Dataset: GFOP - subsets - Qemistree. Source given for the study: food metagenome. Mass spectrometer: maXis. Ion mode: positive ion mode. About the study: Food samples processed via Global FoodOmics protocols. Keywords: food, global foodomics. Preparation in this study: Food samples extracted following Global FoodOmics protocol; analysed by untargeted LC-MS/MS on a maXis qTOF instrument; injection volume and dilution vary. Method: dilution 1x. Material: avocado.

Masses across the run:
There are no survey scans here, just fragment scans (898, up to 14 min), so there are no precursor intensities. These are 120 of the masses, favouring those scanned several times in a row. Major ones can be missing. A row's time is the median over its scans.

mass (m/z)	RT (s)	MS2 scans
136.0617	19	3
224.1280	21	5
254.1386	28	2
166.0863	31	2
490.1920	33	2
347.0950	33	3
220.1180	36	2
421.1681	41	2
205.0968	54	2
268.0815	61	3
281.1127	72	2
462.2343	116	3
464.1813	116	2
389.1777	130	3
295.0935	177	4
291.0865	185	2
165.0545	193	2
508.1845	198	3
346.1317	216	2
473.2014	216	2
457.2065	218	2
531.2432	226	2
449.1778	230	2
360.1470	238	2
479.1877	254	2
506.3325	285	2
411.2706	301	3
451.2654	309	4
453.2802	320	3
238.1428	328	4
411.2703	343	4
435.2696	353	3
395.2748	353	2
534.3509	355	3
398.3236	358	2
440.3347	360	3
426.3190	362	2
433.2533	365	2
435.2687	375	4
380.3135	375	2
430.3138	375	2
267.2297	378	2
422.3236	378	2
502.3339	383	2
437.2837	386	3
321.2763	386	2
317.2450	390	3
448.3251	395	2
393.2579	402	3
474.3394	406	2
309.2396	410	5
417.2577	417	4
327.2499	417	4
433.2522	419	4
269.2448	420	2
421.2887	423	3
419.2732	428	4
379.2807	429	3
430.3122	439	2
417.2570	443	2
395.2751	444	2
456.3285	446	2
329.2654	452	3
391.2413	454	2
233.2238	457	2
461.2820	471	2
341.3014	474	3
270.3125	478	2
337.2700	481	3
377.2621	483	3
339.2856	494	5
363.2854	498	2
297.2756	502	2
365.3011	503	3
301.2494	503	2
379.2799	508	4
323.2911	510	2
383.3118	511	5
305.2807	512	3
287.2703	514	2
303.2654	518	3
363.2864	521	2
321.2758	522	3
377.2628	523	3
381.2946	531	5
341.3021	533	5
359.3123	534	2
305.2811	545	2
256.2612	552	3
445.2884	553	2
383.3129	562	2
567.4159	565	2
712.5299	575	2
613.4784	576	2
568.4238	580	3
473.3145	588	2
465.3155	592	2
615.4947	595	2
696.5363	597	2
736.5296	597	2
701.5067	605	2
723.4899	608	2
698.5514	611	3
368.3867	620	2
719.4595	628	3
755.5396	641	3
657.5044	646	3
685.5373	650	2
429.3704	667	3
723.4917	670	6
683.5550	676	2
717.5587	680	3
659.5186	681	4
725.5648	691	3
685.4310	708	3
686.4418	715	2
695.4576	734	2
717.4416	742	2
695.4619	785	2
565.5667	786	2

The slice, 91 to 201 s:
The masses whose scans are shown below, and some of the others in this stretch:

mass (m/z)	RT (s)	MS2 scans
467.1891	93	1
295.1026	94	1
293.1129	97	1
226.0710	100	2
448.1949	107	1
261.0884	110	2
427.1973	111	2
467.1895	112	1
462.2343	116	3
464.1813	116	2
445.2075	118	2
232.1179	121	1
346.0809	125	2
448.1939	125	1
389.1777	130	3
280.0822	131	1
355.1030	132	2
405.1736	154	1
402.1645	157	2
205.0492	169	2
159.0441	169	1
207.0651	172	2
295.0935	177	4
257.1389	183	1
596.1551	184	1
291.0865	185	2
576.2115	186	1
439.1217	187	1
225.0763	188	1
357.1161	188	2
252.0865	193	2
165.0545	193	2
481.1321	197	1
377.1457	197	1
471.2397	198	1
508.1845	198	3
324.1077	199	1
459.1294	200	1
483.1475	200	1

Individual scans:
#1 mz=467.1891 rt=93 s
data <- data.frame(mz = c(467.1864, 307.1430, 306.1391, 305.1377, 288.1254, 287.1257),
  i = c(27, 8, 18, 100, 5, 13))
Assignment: C21H32NaO10+; most likely C21H32O10 as [M+Na]+. No structure assigned.
Annotated peaks:
  467.1864 precursor
  287.1257 C15H20NaO4+

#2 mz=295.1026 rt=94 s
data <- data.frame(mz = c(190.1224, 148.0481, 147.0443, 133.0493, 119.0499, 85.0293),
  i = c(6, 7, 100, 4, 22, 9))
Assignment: Fragments with one fitting formula: 85.0293 C4H5O2+. Candidate ion formulas, none certain: C12H15N4O5+, score 0.47.

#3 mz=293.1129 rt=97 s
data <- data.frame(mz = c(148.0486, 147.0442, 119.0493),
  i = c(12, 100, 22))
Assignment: C14H17N2O5+; most likely C14H16N2O5 as [M+H]+. No structure assigned.
Annotated peaks:
  147.0442 C9H7O2+
  119.0493 C8H7O+
Ranked candidates for C14H16N2O5 [M+H]+:
  12% NC(=O)CCC(NC(=O)C=Cc1ccc(O)cc1)C(=O)O (in silico)
  88% not listed

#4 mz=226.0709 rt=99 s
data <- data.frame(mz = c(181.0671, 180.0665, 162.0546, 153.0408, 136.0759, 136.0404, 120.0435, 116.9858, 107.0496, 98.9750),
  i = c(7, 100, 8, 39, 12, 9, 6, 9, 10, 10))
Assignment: [M+H]+ of C10H11NO5; a weak lead is CC(Nc1cc(C(=O)O)ccc1O)C(=O)O or something close to it. Class: Carboxylic acids and derivatives.
Annotated peaks:
  180.0665 C9H10NO3+ loss of CH2O2
  162.0546 C9H8NO2+ loss of CH2O2 + H2O
  136.0759 C8H10NO+ loss of C2H2O4
  136.0404 C7H6NO2+ loss of C3H6O3
  120.0435 C7H6NO+
  107.0496 C7H7O+
Ranked candidates for C10H11NO5 [M+H]+:
  14% CC(Nc1cc(C(=O)O)ccc1O)C(=O)O
  86% not listed

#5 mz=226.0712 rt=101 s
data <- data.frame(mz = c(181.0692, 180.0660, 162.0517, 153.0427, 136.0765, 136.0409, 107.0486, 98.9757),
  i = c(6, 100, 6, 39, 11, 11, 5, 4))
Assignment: [M+H]+ of C10H11NO5; a weak lead is CC(Nc1cc(C(=O)O)ccc1O)C(=O)O or something close to it. Class: Carboxylic acids and derivatives.
Annotated peaks:
  180.0660 C9H10NO3+ loss of CH2O2
  136.0765 C8H10NO+ loss of C2H2O4
  136.0409 C7H6NO2+ loss of C3H6O3
  107.0486 C7H7O+
Ranked candidates for C10H11NO5 [M+H]+:
  14% CC(Nc1cc(C(=O)O)ccc1O)C(=O)O
  86% not listed

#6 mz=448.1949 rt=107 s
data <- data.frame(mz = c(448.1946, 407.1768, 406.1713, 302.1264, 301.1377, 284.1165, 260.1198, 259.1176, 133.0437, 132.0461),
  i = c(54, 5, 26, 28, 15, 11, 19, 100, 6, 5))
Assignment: Tentatively NC1=NC2NCC(CNc3ccc(C(=O)NC(CCC(=O)O)C(=O)O)cc3)NC2C(=O)N1 (C19H25N7O6, [M+H]+). Class: Carboxylic acids and derivatives.
Annotated peaks:
  448.1946 precursor
  406.1713 C18H24N5O6+ loss of CH2N2
  302.1264 C14H16N5O3+
  284.1165 C14H14N5O2+
  132.0461 C8H6NO+
Ranked candidates for C19H25N7O6 [M+H]+:
  58% NC1=NC2NCC(CNc3ccc(C(=O)NC(CCC(=O)O)C(=O)O)cc3)NC2C(=O)N1
  42% not listed

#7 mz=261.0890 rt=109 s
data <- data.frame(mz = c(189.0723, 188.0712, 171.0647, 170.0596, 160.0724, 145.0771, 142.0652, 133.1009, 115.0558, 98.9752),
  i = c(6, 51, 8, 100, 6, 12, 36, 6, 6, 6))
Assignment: Tentatively O=C(O)C1Cc2c([nH]c3ccccc23)C(C(=O)O)N1 (C13H12N2O4, [M+H]+).
Annotated peaks:
  188.0712 C11H10NO2+ loss of C2H3NO2
  170.0596 C11H8NO+ loss of C2H5NO3
  145.0771 C9H9N2+
  142.0652 C10H8N+
  133.1009 C10H13+
  115.0558 C9H7+
Ranked candidates for C13H12N2O4 [M+H]+:
  59% O=C(O)C1Cc2c([nH]c3ccccc23)C(C(=O)O)N1
  41% not listed

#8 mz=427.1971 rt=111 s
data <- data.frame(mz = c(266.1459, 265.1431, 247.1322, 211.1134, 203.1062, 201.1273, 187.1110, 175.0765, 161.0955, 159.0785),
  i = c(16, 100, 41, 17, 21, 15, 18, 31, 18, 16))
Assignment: The ion is C21H31O9+.
Annotated peaks:
  265.1431 C15H21O4+
  247.1322 C15H19O3+
  211.1134 C15H15O+
  203.1062 C13H15O2+
  201.1273 C14H17O+
  187.1110 C13H15O+
  175.0765 C11H11O2+
  161.0955 C11H13O+
  159.0785 C11H11O+

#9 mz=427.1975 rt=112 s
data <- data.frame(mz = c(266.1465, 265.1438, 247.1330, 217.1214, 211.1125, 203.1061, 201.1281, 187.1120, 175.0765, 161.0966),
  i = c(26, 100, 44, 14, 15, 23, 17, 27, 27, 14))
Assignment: The ion is C21H31O9+.
Annotated peaks:
  265.1438 C15H21O4+
  247.1330 C15H19O3+
  217.1214 C14H17O2+
  211.1125 C15H15O+
  203.1061 C13H15O2+
  201.1281 C14H17O+
  187.1120 C13H15O+
  175.0765 C11H11O2+
  161.0966 C11H13O+

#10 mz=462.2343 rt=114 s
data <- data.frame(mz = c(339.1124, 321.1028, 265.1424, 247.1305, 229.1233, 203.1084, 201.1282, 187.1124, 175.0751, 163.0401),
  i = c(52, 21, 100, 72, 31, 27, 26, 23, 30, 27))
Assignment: The ion is C21H36NO10+.
Annotated peaks:
  265.1424 C15H21O4+
  247.1305 C15H19O3+
  229.1233 C15H17O2+
  203.1084 C13H15O2+
  201.1282 C14H17O+
  187.1124 C13H15O+
  175.0751 C11H11O2+
  163.0401 C9H7O3+

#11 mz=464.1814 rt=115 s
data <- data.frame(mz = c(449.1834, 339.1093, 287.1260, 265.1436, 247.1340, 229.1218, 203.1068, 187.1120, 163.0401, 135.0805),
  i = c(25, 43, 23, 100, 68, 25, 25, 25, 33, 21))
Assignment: Candidate ion formulas, none certain: C25H26N3O6+, score 0.10.

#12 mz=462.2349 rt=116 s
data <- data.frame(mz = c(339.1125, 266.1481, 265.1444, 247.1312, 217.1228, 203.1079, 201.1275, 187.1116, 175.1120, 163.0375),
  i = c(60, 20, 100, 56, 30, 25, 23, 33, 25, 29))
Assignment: The ion is C21H36NO10+.
Annotated peaks:
  265.1444 C15H21O4+
  247.1312 C15H19O3+
  217.1228 C14H17O2+
  203.1079 C13H15O2+
  201.1275 C14H17O+
  187.1116 C13H15O+
  175.1120 C12H15O+
  163.0375 C9H7O3+

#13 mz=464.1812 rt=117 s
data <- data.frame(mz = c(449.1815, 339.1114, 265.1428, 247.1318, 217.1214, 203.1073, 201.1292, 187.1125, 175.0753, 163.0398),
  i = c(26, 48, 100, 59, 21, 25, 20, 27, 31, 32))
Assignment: Candidate ion formulas, none certain: C25H26N3O6+, score 0.12.

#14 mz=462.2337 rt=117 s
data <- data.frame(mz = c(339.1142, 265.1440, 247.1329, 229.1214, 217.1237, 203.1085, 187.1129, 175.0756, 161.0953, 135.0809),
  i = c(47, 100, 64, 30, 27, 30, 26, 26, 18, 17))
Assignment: The ion is C21H36NO10+.
Annotated peaks:
  265.1440 C15H21O4+
  247.1329 C15H19O3+
  229.1214 C15H17O2+
  217.1237 C14H17O2+
  203.1085 C13H15O2+
  187.1129 C13H15O+
  175.0756 C11H11O2+
  161.0953 C11H13O+
  135.0809 C9H11O+

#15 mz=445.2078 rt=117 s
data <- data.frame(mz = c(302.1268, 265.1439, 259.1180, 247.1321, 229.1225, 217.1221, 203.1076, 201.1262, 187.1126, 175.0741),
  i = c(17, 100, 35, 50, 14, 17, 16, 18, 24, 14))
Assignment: [M+H]+ of C21H32O10; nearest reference CC(C=CC1(O)C2(C)COC1(C)CC(OC1OC(CO)C(O)C(O)C1O)C2)=CC(=O)O, or a close isomer.
Annotated peaks:
  265.1439 C15H21O4+
  247.1321 C15H19O3+
  229.1225 C15H17O2+
  217.1221 C14H17O2+
  201.1262 C14H17O+
  187.1126 C13H15O+
  175.0741 C11H11O2+

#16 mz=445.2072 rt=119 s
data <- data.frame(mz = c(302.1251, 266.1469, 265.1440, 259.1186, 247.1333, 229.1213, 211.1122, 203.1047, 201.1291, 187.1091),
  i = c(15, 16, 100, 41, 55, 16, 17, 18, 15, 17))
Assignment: C21H33O10+; most likely C21H32O10 as [M+H]+. No structure assigned. Class: Prenol lipids.
Annotated peaks:
  265.1440 C15H21O4+
  259.1186 C12H19O6+
  247.1333 C15H19O3+
  229.1213 C15H17O2+
  211.1122 C15H15O+
  203.1047 C13H15O2+
  201.1291 C14H17O+
Ranked candidates for C21H32O10 [M+H]+:
  44% dihydrophaseic acid 4-O-glucoside, CC(C=CC1(O)C2(C)COC1(C)CC(OC1OC(CO)C(O)C(O)C1O)C2)=CC(=O)O
  5% CC1C2(OC3OC(CO)C(O)C(O)C3O)CC34CC(=O)OC3(CC(O)C4C)C1(C)CO2
  51% not listed

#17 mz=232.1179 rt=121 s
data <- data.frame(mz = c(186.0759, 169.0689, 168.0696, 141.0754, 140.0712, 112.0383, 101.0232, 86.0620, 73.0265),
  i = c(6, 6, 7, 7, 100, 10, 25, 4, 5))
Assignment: C10H18NO5+; most likely C10H17NO5 as [M+H]+. No structure assigned.
Annotated peaks:
  186.0759 C8H12NO4+ loss of C2H6O
  140.0712 C7H10NO2+ loss of C3H8O3
  112.0383 C5H6NO2+
  101.0232 C4H5O3+
  73.0265 C3H5O2+
Ranked candidates for C10H17NO5 [M+H]+:
  48% 4-[(4-ethoxy-4-oxobutanoyl)amino]butanoic acid, CCOC(=O)CCC(=O)NCCCC(=O)O
  9% 4-[(4-ethoxy-4-oxobutyl)amino]-4-oxobutanoic acid, CCOC(=O)CCCNC(=O)CCC(=O)O
  43% not listed

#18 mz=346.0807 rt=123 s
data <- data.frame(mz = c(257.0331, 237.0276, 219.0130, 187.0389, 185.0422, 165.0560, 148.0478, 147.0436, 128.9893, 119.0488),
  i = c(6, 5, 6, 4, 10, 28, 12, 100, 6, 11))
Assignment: Not annotated.

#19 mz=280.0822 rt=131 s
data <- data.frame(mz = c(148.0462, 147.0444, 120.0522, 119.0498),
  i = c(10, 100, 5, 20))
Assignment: The ion is C13H14NO6+. Class: Carboxylic acids and derivatives.
Annotated peaks:
  147.0444 C9H7O2+
  119.0498 C8H7O+

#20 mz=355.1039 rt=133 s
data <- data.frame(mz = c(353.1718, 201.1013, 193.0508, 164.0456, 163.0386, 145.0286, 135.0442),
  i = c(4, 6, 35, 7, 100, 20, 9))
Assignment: [M+H]+ of C16H18O9, probably Chlorogenic Acid, O=C(C=Cc1ccc(O)c(O)c1)OC1CC(O)(C(=O)O)CC(O)C1O. Class: Cinnamic acids and derivatives.
Annotated peaks:
  193.0508 C10H9O4+
  163.0386 C9H7O3+ caffeoyl acylium
  145.0286 C9H5O2+
  135.0442 C8H7O2+
Ranked candidates for C16H18O9 [M+H]+:
  84% Chlorogenic Acid, O=C(C=Cc1ccc(O)c(O)c1)OC1CC(O)(C(=O)O)CC(O)C1O
  4% Cryptochlorogenic acid, O=C(C=Cc1ccc(O)c(O)c1)OC1C(O)CC(O)(C(=O)O)CC1O
  12% not listed

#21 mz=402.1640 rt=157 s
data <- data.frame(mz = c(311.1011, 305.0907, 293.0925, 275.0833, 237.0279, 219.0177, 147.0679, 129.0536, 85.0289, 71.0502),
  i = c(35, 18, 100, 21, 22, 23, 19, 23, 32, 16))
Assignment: Neutral losses: C3H9NO2 to 311.1011. Fragments with one fitting formula: 85.0289 C4H5O2+.

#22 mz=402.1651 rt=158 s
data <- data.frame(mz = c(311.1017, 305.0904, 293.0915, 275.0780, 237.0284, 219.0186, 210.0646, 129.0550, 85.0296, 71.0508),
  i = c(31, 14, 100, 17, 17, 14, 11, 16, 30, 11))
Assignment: Neutral losses: C3H9NO2 to 311.1017. Fragments with one fitting formula: 85.0296 C4H5O2+, 71.0508 C4H7O+. Candidate ion formulas, none certain: C20H24N3O6+, score 0.41.

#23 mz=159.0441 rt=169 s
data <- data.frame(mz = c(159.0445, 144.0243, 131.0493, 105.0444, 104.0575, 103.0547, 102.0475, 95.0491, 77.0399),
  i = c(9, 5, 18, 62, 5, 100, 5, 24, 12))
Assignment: Tentative composition C10H7O2+.
Annotated peaks:
  159.0445 precursor
  131.0493 C9H7O+ loss of CO
  103.0547 C8H7+ loss of C2O2
  77.0399 C6H5+ loss of C4H2O2

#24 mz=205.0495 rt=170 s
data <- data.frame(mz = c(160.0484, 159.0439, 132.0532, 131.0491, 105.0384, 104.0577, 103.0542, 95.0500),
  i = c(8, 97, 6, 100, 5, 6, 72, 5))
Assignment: C11H9O4+; most likely C11H8O4 as [M+H]+. No structure assigned.
Annotated peaks:
  159.0439 C10H7O2+ loss of CH2O2
  131.0491 C9H7O+ loss of C2H2O3
  103.0542 C8H7+
Ranked candidates for C11H8O4 [M+H]+:
  35% 2-(2-oxochromen-8-yl)acetic acid, O=C(O)Cc1cccc2ccc(=O)oc12
  4% 2-(1-oxoisochromen-3-yl)acetic acid, O=C(O)Cc1cc2ccccc2c(=O)o1
  3% Spirodilactone, O=C1CCC2(O1)OC(=O)c1ccccc12
  58% not listed

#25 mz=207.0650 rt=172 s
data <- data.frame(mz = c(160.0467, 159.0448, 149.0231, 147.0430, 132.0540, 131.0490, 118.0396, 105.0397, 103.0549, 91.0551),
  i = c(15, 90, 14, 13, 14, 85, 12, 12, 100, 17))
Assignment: The ion is C11H11O4+.
Annotated peaks:
  159.0448 C10H7O2+ loss of CH4O2
  149.0231 C8H5O3+ loss of C3H6O
  147.0430 C9H7O2+ loss of C2H4O2
  131.0490 C9H7O+ loss of C2H4O3
  103.0549 C8H7+
  91.0551 C7H7+

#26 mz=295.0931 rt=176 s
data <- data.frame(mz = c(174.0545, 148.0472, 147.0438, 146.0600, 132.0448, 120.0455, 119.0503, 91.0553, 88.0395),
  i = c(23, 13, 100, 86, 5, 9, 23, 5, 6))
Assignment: C13H15N2O6+; most likely C13H14N2O6 as [M+H]+. No structure assigned.
Annotated peaks:
  174.0545 C10H8NO2+
  147.0438 C9H7O2+
  146.0600 C9H8NO+
  132.0448 C8H6NO+
  120.0455 C7H6NO+
  119.0503 C8H7O+
  91.0553 C7H7+
  88.0395 C3H6NO2+

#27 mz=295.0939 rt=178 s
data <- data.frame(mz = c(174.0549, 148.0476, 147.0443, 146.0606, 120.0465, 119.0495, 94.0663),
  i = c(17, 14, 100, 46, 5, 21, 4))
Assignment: C13H15N2O6+; most likely C13H14N2O6 as [M+H]+. No structure assigned.
Annotated peaks:
  174.0549 C10H8NO2+
  147.0443 C9H7O2+
  146.0606 C9H8NO+
  119.0495 C8H7O+
  94.0663 C6H8N+

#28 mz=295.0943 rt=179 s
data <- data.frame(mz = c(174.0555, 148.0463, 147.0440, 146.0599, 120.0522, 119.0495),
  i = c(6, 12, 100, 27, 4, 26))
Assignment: C13H15N2O6+; most likely C13H14N2O6 as [M+H]+. No structure assigned. A better scan would help confirm this.
Annotated peaks:
  174.0555 C10H8NO2+
  147.0440 C9H7O2+
  146.0599 C9H8NO+
  119.0495 C8H7O+

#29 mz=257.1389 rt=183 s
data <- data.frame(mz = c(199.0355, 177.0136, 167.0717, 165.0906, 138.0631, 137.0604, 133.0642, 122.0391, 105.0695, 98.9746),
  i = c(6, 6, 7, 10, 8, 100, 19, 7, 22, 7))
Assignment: C13H21O5+; most likely C13H20O5 as [M+H]+. No structure assigned. Class: Phenol ethers.
Annotated peaks:
  167.0717 C9H11O3+ loss of C4H10O2
  165.0906 C10H13O2+ loss of C3H8O3
  137.0604 C8H9O2+
  133.0642 C9H9O+
  105.0695 C8H9+
Ranked candidates for C13H20O5 [M+H]+:
  22% 2-[4-(3-Hydroxypropyl)-2-methoxyphenoxy]-1,3-propanediol, COc1cc(CCCO)ccc1OC(CO)CO
  78% not listed

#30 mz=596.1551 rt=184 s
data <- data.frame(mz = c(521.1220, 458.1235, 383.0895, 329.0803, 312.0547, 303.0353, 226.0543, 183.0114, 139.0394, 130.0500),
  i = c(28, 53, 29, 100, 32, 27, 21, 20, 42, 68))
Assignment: C25H30N3O12S+; most likely C25H29N3O12S as [M+H]+. No structure assigned. Class: Carboxylic acids and derivatives.
Annotated peaks:
  521.1220 C23H25N2O10S+ loss of C2H5NO2
  139.0394 C7H7O3+
  130.0500 C5H8NO3+
Ranked candidates for C25H29N3O12S [M+H]+:
  8% NC(CCC(=O)NC(CSc1cc(C2Oc3cc(O)cc(O)c3CC2O)cc(O)c1O)C(=O)NCC(=O)O)C(=O)O (in silico)
  7% NC(CCC(=O)NC(CSc1c(C2Oc3cc(O)cc(O)c3CC2O)ccc(O)c1O)C(=O)NCC(=O)O)C(=O)O (in silico)
  85% not listed

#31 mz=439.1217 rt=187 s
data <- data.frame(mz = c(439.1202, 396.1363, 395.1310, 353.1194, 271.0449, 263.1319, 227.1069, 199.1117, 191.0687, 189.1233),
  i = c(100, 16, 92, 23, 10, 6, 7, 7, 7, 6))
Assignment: C18H24NaO11+; most likely C18H24O11 as [M+Na]+. No structure assigned.
Annotated peaks:
  439.1202 precursor
  395.1310 C17H24NaO9+ loss of CO2
  353.1194 C15H22NaO8+ loss of C3H2O3
  227.1069 C15H15O2+
  199.1117 C14H15O+
  189.1233 C11H18NaO+

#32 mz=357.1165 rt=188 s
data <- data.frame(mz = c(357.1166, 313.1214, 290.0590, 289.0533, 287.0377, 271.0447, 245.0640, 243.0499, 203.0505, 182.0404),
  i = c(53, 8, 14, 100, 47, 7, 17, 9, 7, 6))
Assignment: C14H22NaO9+; most likely C14H22O9 as [M+Na]+. No structure assigned.
Annotated peaks:
  357.1166 precursor
  289.0533 C9H14NaO9+ loss of C5H8
  287.0377 C9H12NaO9+ loss of C5H10
  203.0505 C6H12NaO6+
Ranked candidates for C14H22O9 [M+Na]+:
  9% C=CC(C)(C)OC1OC(COC(=O)CC(=O)O)C(O)C(O)C1O (in silico)
  3% CC(C)=CCOC1OC(COC(=O)CC(=O)O)C(O)C(O)C1O (in silico)
  88% not listed

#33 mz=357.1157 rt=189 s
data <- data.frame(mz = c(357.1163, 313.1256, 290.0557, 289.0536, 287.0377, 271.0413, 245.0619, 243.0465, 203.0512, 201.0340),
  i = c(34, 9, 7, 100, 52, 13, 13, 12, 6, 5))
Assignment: C14H22NaO9+; most likely C14H22O9 as [M+Na]+. No structure assigned.
Annotated peaks:
  357.1163 precursor
  313.1256 C13H22NaO7+ loss of CO2
  289.0536 C9H14NaO9+ loss of C5H8
  287.0377 C9H12NaO9+ loss of C5H10
  271.0413 C9H12NaO8+ loss of C5H10O
  245.0619 C8H14NaO7+
  243.0465 C8H12NaO7+
  203.0512 C6H12NaO6+
Ranked candidates for C14H22O9 [M+Na]+:
  9% C=CC(C)(C)OC1OC(COC(=O)CC(=O)O)C(O)C(O)C1O (in silico)
  3% CC(C)=CCOC1OC(COC(=O)CC(=O)O)C(O)C(O)C1O (in silico)
  88% not listed

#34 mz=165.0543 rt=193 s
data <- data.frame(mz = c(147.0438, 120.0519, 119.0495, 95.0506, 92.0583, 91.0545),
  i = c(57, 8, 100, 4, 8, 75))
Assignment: The ion is C9H9O3+. Class: Cinnamic acids and derivatives.
Annotated peaks:
  147.0438 C9H7O2+ loss of H2O
  119.0495 C8H7O+ loss of CH2O2
  95.0506 C6H7O+ loss of C3H2O2
  91.0545 C7H7+ loss of C2H2O3

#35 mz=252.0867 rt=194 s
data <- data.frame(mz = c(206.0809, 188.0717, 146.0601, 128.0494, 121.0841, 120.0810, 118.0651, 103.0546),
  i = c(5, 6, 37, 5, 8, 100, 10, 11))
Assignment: Tentatively n-carboxyacetyl-d-phenylalanine, O=C(O)CC(=O)NC(Cc1ccccc1)C(=O)O (C12H13NO5, [M+H]+).
Annotated peaks:
  206.0809 C11H12NO3+ loss of CH2O2
  188.0717 C11H10NO2+ loss of CH2O2 + H2O
  146.0601 C9H8NO+
  128.0494 C9H6N+
  120.0810 C8H10N+
  118.0651 C8H8N+
  103.0546 C8H7+
Ranked candidates for C12H13NO5 [M+H]+:
  52% n-carboxyacetyl-d-phenylalanine, O=C(O)CC(=O)NC(Cc1ccccc1)C(=O)O
  48% not listed

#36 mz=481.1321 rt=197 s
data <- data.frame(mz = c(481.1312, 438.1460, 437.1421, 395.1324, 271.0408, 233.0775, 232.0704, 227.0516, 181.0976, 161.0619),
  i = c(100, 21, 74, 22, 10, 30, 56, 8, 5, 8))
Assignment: C20H26NaO12+; most likely C20H26O12 as [M+Na]+. No structure assigned.
Annotated peaks:
  481.1312 precursor
  437.1421 C19H26NaO10+ loss of CO2
  271.0408 C9H12NaO8+
  233.0775 C11H14NaO4+
Ranked candidates for C20H26O12 [M+Na]+:
  20% COc1cc(C=CCO)cc(OC)c1OC1OC(COC(=O)CC(=O)O)C(O)C(O)C1O (in silico)
  80% not listed

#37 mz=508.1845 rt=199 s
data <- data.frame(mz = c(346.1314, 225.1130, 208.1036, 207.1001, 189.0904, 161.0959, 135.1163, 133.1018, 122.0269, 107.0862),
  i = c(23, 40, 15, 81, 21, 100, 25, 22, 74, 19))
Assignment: C21H34NO11S+; most likely C21H33NO11S as [M+H]+. No structure assigned.
Annotated peaks:
  346.1314 C15H24NO6S+
  207.1001 C12H15O3+
  189.0904 C12H13O2+
  161.0959 C11H13O+
  135.1163 C10H15+
  133.1018 C10H13+
  122.0269 C3H8NO2S+
  107.0862 C8H11+

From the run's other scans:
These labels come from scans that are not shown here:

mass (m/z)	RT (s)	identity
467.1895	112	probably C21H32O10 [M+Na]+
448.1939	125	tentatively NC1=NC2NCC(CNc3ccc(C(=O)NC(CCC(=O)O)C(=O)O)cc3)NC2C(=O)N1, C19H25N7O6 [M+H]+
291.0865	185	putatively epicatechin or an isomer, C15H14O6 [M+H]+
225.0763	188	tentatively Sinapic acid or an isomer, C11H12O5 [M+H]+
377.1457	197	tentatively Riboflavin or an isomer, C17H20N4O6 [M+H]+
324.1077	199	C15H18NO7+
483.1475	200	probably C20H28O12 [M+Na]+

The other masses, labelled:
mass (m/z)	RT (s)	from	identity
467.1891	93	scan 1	probably C21H32O10 [M+Na]+
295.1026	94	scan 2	unlabelled
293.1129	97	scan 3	probably C14H16N2O5 [M+H]+
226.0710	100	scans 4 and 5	tentatively CC(Nc1cc(C(=O)O)ccc1O)C(=O)O or an isomer, C10H11NO5 [M+H]+
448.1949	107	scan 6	tentatively NC1=NC2NCC(CNc3ccc(C(=O)NC(CCC(=O)O)C(=O)O)cc3)NC2C(=O)N1, C19H25N7O6 [M+H]+
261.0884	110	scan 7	tentatively O=C(O)C1Cc2c([nH]c3ccccc23)C(C(=O)O)N1, C13H12N2O4 [M+H]+
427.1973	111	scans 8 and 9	C21H31O9+
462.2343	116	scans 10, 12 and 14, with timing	probably [M+NH4]+ of the molecule that gives 445.2075 (C21H32O10)
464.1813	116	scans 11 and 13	unlabelled
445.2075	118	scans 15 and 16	tentatively CC(C=CC1(O)C2(C)COC1(C)CC(OC1OC(CO)C(O)C(O)C1O)C2)=CC(=O)O or an isomer, C21H32O10 [M+H]+
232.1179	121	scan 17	probably C10H17NO5 [M+H]+
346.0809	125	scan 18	unlabelled
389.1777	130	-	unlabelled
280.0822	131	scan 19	C13H14NO6+
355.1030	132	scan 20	likely Chlorogenic Acid, C16H18O9 [M+H]+
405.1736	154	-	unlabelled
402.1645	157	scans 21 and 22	unlabelled
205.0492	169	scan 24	probably C11H8O4 [M+H]+
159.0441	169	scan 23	tentatively C10H7O2+
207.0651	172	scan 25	C11H11O4+
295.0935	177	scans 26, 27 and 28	probably C13H14N2O6 [M+H]+
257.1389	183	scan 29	probably C13H20O5 [M+H]+
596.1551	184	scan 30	probably C25H29N3O12S [M+H]+
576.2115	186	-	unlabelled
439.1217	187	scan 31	probably C18H24O11 [M+Na]+
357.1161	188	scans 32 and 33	probably C14H22O9 [M+Na]+
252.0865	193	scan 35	tentatively n-carboxyacetyl-d-phenylalanine, C12H13NO5 [M+H]+
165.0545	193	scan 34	C9H9O3+
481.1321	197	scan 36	probably C20H26O12 [M+Na]+
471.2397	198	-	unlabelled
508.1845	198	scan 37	probably C21H33NO11S [M+H]+
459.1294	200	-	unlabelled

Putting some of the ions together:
- At 118 s, 2 masses probably come from one molecule, tentatively CC(C=CC1(O)C2(C)COC1(C)CC(OC1OC(CO)C(O)C(O)C1O)C2)=CC(=O)O or an isomer (C21H32O10): 445.2075 [M+H]+ and 462.2343 [M+NH4]+.